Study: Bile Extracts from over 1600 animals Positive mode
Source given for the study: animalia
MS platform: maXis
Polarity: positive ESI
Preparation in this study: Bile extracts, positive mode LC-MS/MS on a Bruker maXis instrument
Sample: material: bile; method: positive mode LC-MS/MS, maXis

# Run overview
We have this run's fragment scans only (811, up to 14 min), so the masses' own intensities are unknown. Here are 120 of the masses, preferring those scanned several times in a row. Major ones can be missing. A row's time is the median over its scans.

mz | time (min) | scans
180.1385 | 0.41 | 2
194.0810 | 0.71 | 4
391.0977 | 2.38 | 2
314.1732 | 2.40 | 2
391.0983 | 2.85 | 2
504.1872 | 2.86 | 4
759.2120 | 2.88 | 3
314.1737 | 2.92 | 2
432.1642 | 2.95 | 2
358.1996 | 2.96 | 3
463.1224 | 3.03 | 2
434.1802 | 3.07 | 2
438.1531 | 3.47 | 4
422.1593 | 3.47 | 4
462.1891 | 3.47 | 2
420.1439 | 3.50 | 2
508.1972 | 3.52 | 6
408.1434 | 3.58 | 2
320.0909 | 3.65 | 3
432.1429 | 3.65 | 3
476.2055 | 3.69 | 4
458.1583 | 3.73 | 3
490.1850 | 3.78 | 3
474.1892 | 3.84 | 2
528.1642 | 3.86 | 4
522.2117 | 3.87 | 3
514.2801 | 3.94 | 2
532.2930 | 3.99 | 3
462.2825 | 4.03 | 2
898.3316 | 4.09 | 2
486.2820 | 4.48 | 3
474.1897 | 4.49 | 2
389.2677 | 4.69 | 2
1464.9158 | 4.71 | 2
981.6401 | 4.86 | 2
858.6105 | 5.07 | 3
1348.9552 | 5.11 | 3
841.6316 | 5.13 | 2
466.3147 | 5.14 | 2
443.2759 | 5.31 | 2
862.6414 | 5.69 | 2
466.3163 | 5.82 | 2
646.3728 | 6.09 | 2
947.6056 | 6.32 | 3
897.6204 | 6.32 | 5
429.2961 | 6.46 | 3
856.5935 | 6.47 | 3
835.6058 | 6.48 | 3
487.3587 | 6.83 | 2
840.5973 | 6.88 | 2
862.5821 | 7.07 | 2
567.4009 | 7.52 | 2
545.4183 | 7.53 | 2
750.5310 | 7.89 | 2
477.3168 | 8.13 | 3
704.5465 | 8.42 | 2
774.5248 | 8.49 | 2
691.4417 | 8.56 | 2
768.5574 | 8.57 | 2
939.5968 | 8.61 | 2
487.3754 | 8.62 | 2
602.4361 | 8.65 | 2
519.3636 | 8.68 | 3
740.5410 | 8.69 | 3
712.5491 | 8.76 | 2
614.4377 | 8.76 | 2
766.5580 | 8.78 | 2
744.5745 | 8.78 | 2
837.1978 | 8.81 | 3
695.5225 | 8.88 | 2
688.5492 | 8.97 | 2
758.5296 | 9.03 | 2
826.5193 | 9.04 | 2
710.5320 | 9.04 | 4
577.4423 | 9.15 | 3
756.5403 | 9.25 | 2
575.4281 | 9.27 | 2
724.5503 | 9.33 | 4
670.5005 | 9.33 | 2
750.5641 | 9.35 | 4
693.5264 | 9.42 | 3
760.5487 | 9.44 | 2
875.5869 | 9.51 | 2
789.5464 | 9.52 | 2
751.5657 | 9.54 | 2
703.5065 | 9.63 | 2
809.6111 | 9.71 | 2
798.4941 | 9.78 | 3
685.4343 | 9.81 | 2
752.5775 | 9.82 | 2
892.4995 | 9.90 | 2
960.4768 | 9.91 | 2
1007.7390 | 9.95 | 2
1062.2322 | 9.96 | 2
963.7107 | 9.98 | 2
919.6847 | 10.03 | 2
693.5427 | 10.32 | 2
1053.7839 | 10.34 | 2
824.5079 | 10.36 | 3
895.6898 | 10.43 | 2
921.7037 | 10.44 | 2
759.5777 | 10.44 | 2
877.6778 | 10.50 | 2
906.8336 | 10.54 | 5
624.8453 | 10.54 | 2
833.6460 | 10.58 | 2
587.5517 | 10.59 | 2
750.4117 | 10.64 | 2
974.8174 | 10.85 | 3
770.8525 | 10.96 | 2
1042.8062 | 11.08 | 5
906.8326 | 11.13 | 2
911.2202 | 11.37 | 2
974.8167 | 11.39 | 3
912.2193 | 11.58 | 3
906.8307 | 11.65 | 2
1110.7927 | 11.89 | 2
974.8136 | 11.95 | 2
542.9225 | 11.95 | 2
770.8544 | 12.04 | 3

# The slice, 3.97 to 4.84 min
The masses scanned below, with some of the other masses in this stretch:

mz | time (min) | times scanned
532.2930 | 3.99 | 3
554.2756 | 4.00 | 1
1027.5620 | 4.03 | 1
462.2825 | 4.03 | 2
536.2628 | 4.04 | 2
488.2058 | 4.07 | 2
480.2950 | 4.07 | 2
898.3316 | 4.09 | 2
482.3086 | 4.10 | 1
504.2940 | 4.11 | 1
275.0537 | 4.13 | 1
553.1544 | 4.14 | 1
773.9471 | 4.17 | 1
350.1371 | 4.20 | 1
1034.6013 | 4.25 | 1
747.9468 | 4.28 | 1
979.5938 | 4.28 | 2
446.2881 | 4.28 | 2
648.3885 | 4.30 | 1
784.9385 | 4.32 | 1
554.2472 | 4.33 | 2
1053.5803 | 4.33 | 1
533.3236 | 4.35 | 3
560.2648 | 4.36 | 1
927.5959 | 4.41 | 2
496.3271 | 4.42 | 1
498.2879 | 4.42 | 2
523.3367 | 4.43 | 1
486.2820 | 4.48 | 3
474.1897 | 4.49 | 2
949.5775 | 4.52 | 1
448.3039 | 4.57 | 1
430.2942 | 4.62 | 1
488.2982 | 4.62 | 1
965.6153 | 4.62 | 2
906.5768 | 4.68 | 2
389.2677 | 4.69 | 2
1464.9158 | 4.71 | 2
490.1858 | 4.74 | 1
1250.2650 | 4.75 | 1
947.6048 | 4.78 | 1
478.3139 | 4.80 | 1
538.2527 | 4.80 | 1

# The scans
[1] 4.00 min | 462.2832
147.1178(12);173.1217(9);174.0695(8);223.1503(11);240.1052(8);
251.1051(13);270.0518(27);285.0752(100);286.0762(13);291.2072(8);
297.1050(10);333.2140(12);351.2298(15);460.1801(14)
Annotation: Tentative composition C26H40NO6+. This scan alone may not settle the call. Much of the strong signal is not assigned to this ion.

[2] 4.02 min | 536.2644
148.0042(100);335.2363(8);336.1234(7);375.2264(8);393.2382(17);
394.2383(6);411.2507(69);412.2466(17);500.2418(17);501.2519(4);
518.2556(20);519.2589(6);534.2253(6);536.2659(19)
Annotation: [M+Na]+ of C26H43NO7S; a weak lead is CC(CCC(=O)NCCS(=O)(=O)O)C1CCC2C3C(O)CC4CC(O)CCC4(C)C3CC(=O)C12C or something close to it.

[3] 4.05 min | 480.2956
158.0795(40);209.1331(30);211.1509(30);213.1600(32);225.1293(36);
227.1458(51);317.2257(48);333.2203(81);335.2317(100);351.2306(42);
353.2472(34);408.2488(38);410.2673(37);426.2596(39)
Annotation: Fragments: 351.2306 C24H31O2+, 333.2203 C24H29O+, 317.2257 C24H29+, 158.0795 C7H12NO3+. Ion C26H42NO7+, likely [M+H]+ of C26H41NO7; structure open. Class: Steroids and steroid derivatives.

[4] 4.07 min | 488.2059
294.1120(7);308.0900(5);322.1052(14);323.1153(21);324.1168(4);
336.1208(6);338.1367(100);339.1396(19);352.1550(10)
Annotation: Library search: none. Candidate ion formulas, none certain: C29H30NO6+ 0.35.

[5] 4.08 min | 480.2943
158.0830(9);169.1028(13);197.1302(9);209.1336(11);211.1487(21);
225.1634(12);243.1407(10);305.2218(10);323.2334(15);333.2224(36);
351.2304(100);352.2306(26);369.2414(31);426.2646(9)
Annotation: Fragment formulas: 369.2414 C24H33O3+, 351.2304 C24H31O2+, 333.2224 C24H29O+, 211.1487 C16H19+. Tentative composition C26H42NO7+. Class: Steroids and steroid derivatives.
Possible structures for C26H41NO7 [M+H]+ (probability):
- 8% CC(CCC(=O)NCC(=O)O)C1CCC2C3C(O)CC4CC(O)CCC4(C)C3C(O)C(=O)C12C (in silico)
- 5% CC(C=CC(=O)NCC(=O)O)C1CCC2C3C(O)C(O)C4CC(O)CCC4(C)C3CC(O)C12C
- 87% other

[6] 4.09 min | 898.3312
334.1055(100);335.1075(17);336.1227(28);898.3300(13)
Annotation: Tentative composition C42H60NO16S2+. This ion alone may not settle the call.

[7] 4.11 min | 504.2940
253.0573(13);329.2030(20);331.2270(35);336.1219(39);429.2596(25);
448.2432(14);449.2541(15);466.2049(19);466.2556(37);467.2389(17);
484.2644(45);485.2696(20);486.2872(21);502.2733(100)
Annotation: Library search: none. No formula scored well. Neutral losses: H2O to 486.2872, C2H5NO2 to 429.2596.

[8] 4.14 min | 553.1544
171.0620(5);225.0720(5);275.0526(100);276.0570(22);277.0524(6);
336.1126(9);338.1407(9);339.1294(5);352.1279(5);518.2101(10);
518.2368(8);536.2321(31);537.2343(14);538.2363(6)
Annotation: Assigned product ions: 339.1294 C13H23O10+, 277.0524 C17H9O4+, 275.0526 C14H11O6+. Tentative composition C25H29O14+.
Possible structures for C25H28O14 [M+H]+ (probability):
- 23% COc1cc(O)c2c(=O)c3c(O)c(OC4OCC(O)C(O)C4OC4OC(C)C(O)C(O)C4O)ccc3oc2c1
- 5% COc1cc(O)c2c(=O)c3c(OC4OCC(O)C(O)C4OC4OC(C)C(O)C(O)C4O)ccc(O)c3oc2c1
- 72% other

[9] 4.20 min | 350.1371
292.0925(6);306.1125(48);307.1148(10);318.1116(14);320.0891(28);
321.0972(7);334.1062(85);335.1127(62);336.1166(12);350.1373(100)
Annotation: Peaks explained: 334.1062 C20H16NO4+, 306.1125 C19H16NO3+. [M]+, C21H20NO4, COc1ccc2c(C)c3[n+](cc2c1OC)CCc1cc2c(cc1-3)OCO2, 13-Methylberberine [level 2]. Class: Protoberberine alkaloids and derivatives.

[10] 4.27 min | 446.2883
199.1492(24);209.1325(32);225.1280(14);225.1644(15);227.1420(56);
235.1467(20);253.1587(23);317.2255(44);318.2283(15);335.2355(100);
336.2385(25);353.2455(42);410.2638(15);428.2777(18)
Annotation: Fragment formulas: 335.2355 C24H31O+, 227.1420 C16H19O+. Ion formula C26H40NO5+; adduct and structure open. Class: Steroids and steroid derivatives.

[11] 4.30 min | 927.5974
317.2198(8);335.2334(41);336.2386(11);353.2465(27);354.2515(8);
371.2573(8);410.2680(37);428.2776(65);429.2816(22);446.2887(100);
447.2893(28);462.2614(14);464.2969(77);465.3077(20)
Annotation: Fragments: 428.2776 C26H38NO4+, 410.2680 C26H36NO3+. Tentative composition C52H83N2O12+. Class: Steroids and steroid derivatives.

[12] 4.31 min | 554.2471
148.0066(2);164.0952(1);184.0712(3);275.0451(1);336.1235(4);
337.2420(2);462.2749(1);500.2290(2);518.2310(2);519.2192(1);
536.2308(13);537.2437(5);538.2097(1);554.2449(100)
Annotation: Tentative composition C29H36N3O8+. This scan alone may not settle the call.

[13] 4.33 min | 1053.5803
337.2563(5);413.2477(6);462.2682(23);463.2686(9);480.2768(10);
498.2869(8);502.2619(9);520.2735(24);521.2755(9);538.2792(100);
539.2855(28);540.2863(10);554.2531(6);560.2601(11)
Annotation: Ion formula C52H90N2NaO14S2+; adduct and structure open. Much of the strong signal is not assigned to this ion.

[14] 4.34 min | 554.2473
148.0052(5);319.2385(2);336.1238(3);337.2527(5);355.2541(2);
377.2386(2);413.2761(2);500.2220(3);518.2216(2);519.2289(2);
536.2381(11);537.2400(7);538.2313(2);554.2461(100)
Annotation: Tentative composition C29H36N3O8+. This scan alone may not settle the call.

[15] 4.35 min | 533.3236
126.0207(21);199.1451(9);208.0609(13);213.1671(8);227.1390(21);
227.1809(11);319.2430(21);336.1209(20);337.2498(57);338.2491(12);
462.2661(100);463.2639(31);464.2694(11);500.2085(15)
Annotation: Peaks explained: 462.2661 C26H40NO4S+, 227.1390 C11H19N2O3+. Level 3: C26H45NO7S | [M+NH4]+ | Taurocholic acid or isomer | CC(CCC(=O)NCCS(=O)(=O)O)C1CCC2C3C(O)CC4CC(O)CCC4(C)C3CC(O)C12C. Compound class: Lipids and lipid-like molecules > Steroids and steroid derivatives.

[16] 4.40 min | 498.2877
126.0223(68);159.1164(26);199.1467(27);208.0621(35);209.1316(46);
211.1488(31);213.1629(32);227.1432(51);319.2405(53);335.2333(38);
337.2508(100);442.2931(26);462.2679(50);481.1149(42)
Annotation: Assigned product ions: 337.2508 C24H33O+, 319.2405 C24H31+, 227.1432 C16H19O+, 126.0223 C2H8NO3S+. Ion formula C26H44NO6S+; adduct and structure open. Class: Steroids and steroid derivatives.

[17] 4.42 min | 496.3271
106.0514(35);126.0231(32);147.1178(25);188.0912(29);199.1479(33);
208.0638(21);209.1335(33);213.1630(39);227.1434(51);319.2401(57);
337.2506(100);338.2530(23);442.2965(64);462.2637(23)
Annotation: Fragments: 442.2965 C27H40NO4+, 337.2506 C24H33O+, 319.2401 C24H31+, 227.1434 C16H19O+, 213.1630 C16H21+, 106.0514 C3H8NO3+. Level 3: C27H45NO7 | [M+H]+ | Ser-CA or isomer | CC(CCC(=O)NC(CO)C(=O)O)C1CCC2C3C(O)CC4CC(O)CCC4(C)C3CC(O)C12C. Compound class: Lipids and lipid-like molecules > Steroids and steroid derivatives.

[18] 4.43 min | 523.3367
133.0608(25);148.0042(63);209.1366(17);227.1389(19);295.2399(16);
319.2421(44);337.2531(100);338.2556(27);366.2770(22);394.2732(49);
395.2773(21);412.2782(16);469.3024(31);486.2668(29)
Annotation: Fragments: 394.2732 C26H36NO2+, 366.2770 C25H36NO+, 133.0608 C4H9N2O3+. Ion formula C28H47N2O7+; adduct and structure open. Class: Steroids and steroid derivatives.

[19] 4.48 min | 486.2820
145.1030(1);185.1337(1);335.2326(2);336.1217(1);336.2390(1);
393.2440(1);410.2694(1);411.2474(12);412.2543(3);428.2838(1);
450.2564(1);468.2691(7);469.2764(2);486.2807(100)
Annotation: Assigned product ions: 468.2691 C26H39NNaO5+, 411.2474 C24H36NaO4+, 335.2326 C22H32NaO+. Ion C26H41NNaO6+, likely [M+Na]+ of C26H41NO6; structure open. Class: Steroids and steroid derivatives.
Possible structures for C26H41NO6 [M+Na]+ (probability):
- 36% 7-oxo-glycodeoxycholate, CC(CCC(=O)NCC(=O)O)C1CCC2C3C(=O)CC4CC(O)CCC4(C)C3CC(O)C12C
- 64% other

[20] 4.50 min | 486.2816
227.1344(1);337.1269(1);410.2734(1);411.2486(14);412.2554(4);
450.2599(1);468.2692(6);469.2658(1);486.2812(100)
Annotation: Assigned ions: 468.2692 C26H39NNaO5+, 410.2734 C26H36NO3+. Ion C26H41NNaO6+, likely [M+Na]+ of C26H41NO6; structure open. Class: Steroids and steroid derivatives.
Possible structures for C26H41NO6 [M+Na]+ (probability):
- 10% CC(CCC(=O)NCC(=O)O)C1CCC2C3C(O)CC4CC(=O)CCC4(C)C3CC(O)C12C (in silico)
- 90% other

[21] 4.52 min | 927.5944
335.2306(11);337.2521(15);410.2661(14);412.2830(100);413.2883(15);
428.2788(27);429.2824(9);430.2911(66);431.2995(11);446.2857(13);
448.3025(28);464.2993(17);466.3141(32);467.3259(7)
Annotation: Comes out with scan 19, and together they fit one molecule, C26H41NO6, as [M+Na]+ there and [2M+H]+ here. That would make the ion C52H83N2O12+.

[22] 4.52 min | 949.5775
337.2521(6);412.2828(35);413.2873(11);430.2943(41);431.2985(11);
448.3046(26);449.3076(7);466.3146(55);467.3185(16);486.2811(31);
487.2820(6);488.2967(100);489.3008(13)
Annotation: Appears at about the same time as scan 19, and the two masses fit one molecule, C26H41NO6, as [M+Na]+ there and [2M+Na]+ here. The ion is then C52H82N2NaO12+.

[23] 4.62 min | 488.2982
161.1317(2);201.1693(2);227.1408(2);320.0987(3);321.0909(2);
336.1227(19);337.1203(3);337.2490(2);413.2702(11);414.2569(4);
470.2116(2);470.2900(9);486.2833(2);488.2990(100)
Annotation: Tentative composition C26H43NNaO6+.

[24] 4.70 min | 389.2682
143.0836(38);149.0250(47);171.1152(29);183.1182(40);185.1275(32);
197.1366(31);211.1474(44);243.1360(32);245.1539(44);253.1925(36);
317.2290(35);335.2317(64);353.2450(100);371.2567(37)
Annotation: Peaks explained: 353.2450 C24H33O2+, 211.1474 C16H19+, 149.0250 C8H5O3+. Ion formula C24H37O4+; adduct and structure open. Class: Steroids and steroid derivatives.
Possible structures (probability):
- 26% 7-Ketodeoxycholic acid, CC(CCC(=O)O)C1CCC2C3C(=O)CC4CC(O)CCC4(C)C3CC(O)C12C as [M+H-H2O]+
- 4% 3alpha,12alpha-Dihydroxy-5beta-chola-7,14-dien-24-oic Acid, CC(CCC(=O)O)C1CC=C2C3=CCC4CC(O)CCC4(C)C3CC(O)C21C as [M+H]+
- 70% other

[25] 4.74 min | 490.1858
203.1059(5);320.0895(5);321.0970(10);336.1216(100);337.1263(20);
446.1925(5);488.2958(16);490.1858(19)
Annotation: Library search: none. Candidate ion formulas, none certain: C28H28NO7+ 0.15.

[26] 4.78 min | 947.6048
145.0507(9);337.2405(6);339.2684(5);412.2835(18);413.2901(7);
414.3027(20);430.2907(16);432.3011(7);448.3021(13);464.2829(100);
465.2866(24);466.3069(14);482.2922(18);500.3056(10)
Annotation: Peaks explained: 412.2835 C26H38NO3+, 145.0507 C6H9O4+. Tentative composition C52H87N2O11S+.
Possible structures for C52H86N2O11S [M+H]+ (probability):
- 47% CC(CCC(=O)NCCS(=O)(=O)O)C1CCC2C3C(O)CC4CC(OC(=O)CNC(=O)CCC(C)C5CCC6C7C(O)CC8CC(O)CCC8(C)C7CC(O)C56C)CCC4(C)C3CCC12C
- 53% other

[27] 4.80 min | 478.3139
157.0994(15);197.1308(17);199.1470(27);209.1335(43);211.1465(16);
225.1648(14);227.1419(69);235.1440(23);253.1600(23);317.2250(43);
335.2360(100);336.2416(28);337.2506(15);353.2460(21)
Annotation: Ion C27H44NO6+, likely [M+H]+ of C27H43NO6; structure open.
Possible structures for C27H43NO6 [M+H]+ (probability):
- 13% CC(NC(=O)CCC(C)C1CCC2C3C(=O)CC4CC(O)CCC4(C)C3CC(O)C12C)C(=O)O (in silico)
- 3% CC(CCC(=O)N(C)CC(=O)O)C1CCC2C3C(=O)CC4CC(O)CCC4(C)C3CC(O)C12C (in silico)
- 84% other

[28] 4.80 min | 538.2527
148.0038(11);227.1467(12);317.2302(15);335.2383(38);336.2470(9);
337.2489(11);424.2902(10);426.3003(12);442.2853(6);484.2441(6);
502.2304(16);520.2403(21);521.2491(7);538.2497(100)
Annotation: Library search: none. No formula scored well. Neutral losses: H2O to 520.2403, 2 H2O to 502.2304.

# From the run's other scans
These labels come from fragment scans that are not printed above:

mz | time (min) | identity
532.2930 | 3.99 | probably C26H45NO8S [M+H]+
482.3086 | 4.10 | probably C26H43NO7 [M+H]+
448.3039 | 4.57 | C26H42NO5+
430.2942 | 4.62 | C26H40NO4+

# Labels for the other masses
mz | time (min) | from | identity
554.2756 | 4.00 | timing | probably [M+Na]+ of the molecule that gives 532.2930 (C26H45NO8S)
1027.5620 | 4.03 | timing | probably [2M+H]+ of the molecule that gives 536.2628 (C26H43NO7S)
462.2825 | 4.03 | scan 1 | tentatively C26H40NO6+ (the spectrum may be mixed)
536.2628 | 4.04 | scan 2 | tentatively CC(CCC(=O)NCCS(=O)(=O)O)C1CCC2C3C(O)CC4CC(O)CCC4(C)C3CC(=O)C12C or an isomer, C26H43NO7S [M+Na]+
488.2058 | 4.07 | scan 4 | not assigned
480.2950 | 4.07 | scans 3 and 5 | probably C26H41NO7 [M+H]+
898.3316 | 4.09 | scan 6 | tentatively C42H60NO16S2+
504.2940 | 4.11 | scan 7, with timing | probably [M+Na]+ of the molecule that gives 482.3086 (C26H43NO7)
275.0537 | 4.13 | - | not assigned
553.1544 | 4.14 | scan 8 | tentatively C25H29O14+
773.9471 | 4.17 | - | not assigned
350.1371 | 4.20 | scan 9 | putatively 13-Methylberberine, C21H20NO4 [M]+
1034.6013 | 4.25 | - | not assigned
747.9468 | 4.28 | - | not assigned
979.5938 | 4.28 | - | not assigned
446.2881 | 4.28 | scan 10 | C26H40NO5+
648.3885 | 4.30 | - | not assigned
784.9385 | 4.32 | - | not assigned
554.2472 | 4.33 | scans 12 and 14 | tentatively C29H36N3O8+
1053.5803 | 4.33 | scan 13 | probably C52H90N2NaO14S2+ (the spectrum may be mixed)
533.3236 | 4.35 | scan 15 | tentatively Taurocholic acid or an isomer, C26H45NO7S [M+NH4]+
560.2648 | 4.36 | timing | probably [M+2Na-H]+ of the molecule that gives 533.3236 (tentatively Taurocholic acid or an isomer)
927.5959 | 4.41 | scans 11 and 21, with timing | probably [2M+H]+ of the molecule that gives 486.2820 (C26H41NO6)
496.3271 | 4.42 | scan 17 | tentatively Ser-CA or an isomer, C27H45NO7 [M+H]+
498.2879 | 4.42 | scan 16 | C26H44NO6S+
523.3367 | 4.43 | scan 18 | C28H47N2O7+
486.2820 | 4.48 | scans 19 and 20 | probably C26H41NO6 [M+Na]+
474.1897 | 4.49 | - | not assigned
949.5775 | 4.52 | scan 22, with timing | probably [2M+Na]+ of the molecule that gives 486.2820 (C26H41NO6)
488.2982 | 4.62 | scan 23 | tentatively C26H43NNaO6+
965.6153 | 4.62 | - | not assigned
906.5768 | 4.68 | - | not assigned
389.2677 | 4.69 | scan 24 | C24H37O4+
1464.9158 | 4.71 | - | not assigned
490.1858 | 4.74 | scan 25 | not assigned
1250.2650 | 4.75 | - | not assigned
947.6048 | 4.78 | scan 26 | tentatively C52H87N2O11S+
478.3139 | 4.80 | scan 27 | probably C27H43NO6 [M+H]+
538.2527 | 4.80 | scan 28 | not assigned

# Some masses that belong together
- At 3.99 min, 2 masses probably come from one molecule, C26H45NO8S: 532.2930 [M+H]+ and 554.2756 [M+Na]+.
- At 4.04 min, 2 masses probably come from one molecule, tentatively CC(CCC(=O)NCCS(=O)(=O)O)C1CCC2C3C(O)CC4CC(O)CCC4(C)C3CC(=O)C12C or an isomer (C26H43NO7S): 536.2628 [M+Na]+ and 1027.5620 [2M+H]+.
- At 4.10 min, 2 masses probably come from one molecule, C26H43NO7: 482.3086 [M+H]+ and 504.2940 [M+Na]+.
- At 4.35 min, 2 masses probably come from one molecule, tentatively Taurocholic acid or an isomer (C26H45NO7S): 533.3236 [M+NH4]+ and 560.2648 [M+2Na-H]+.
- At 4.48 min, 3 masses probably come from one molecule, C26H41NO6: 486.2820 [M+Na]+, 927.5959 [2M+H]+ and 949.5775 [2M+Na]+.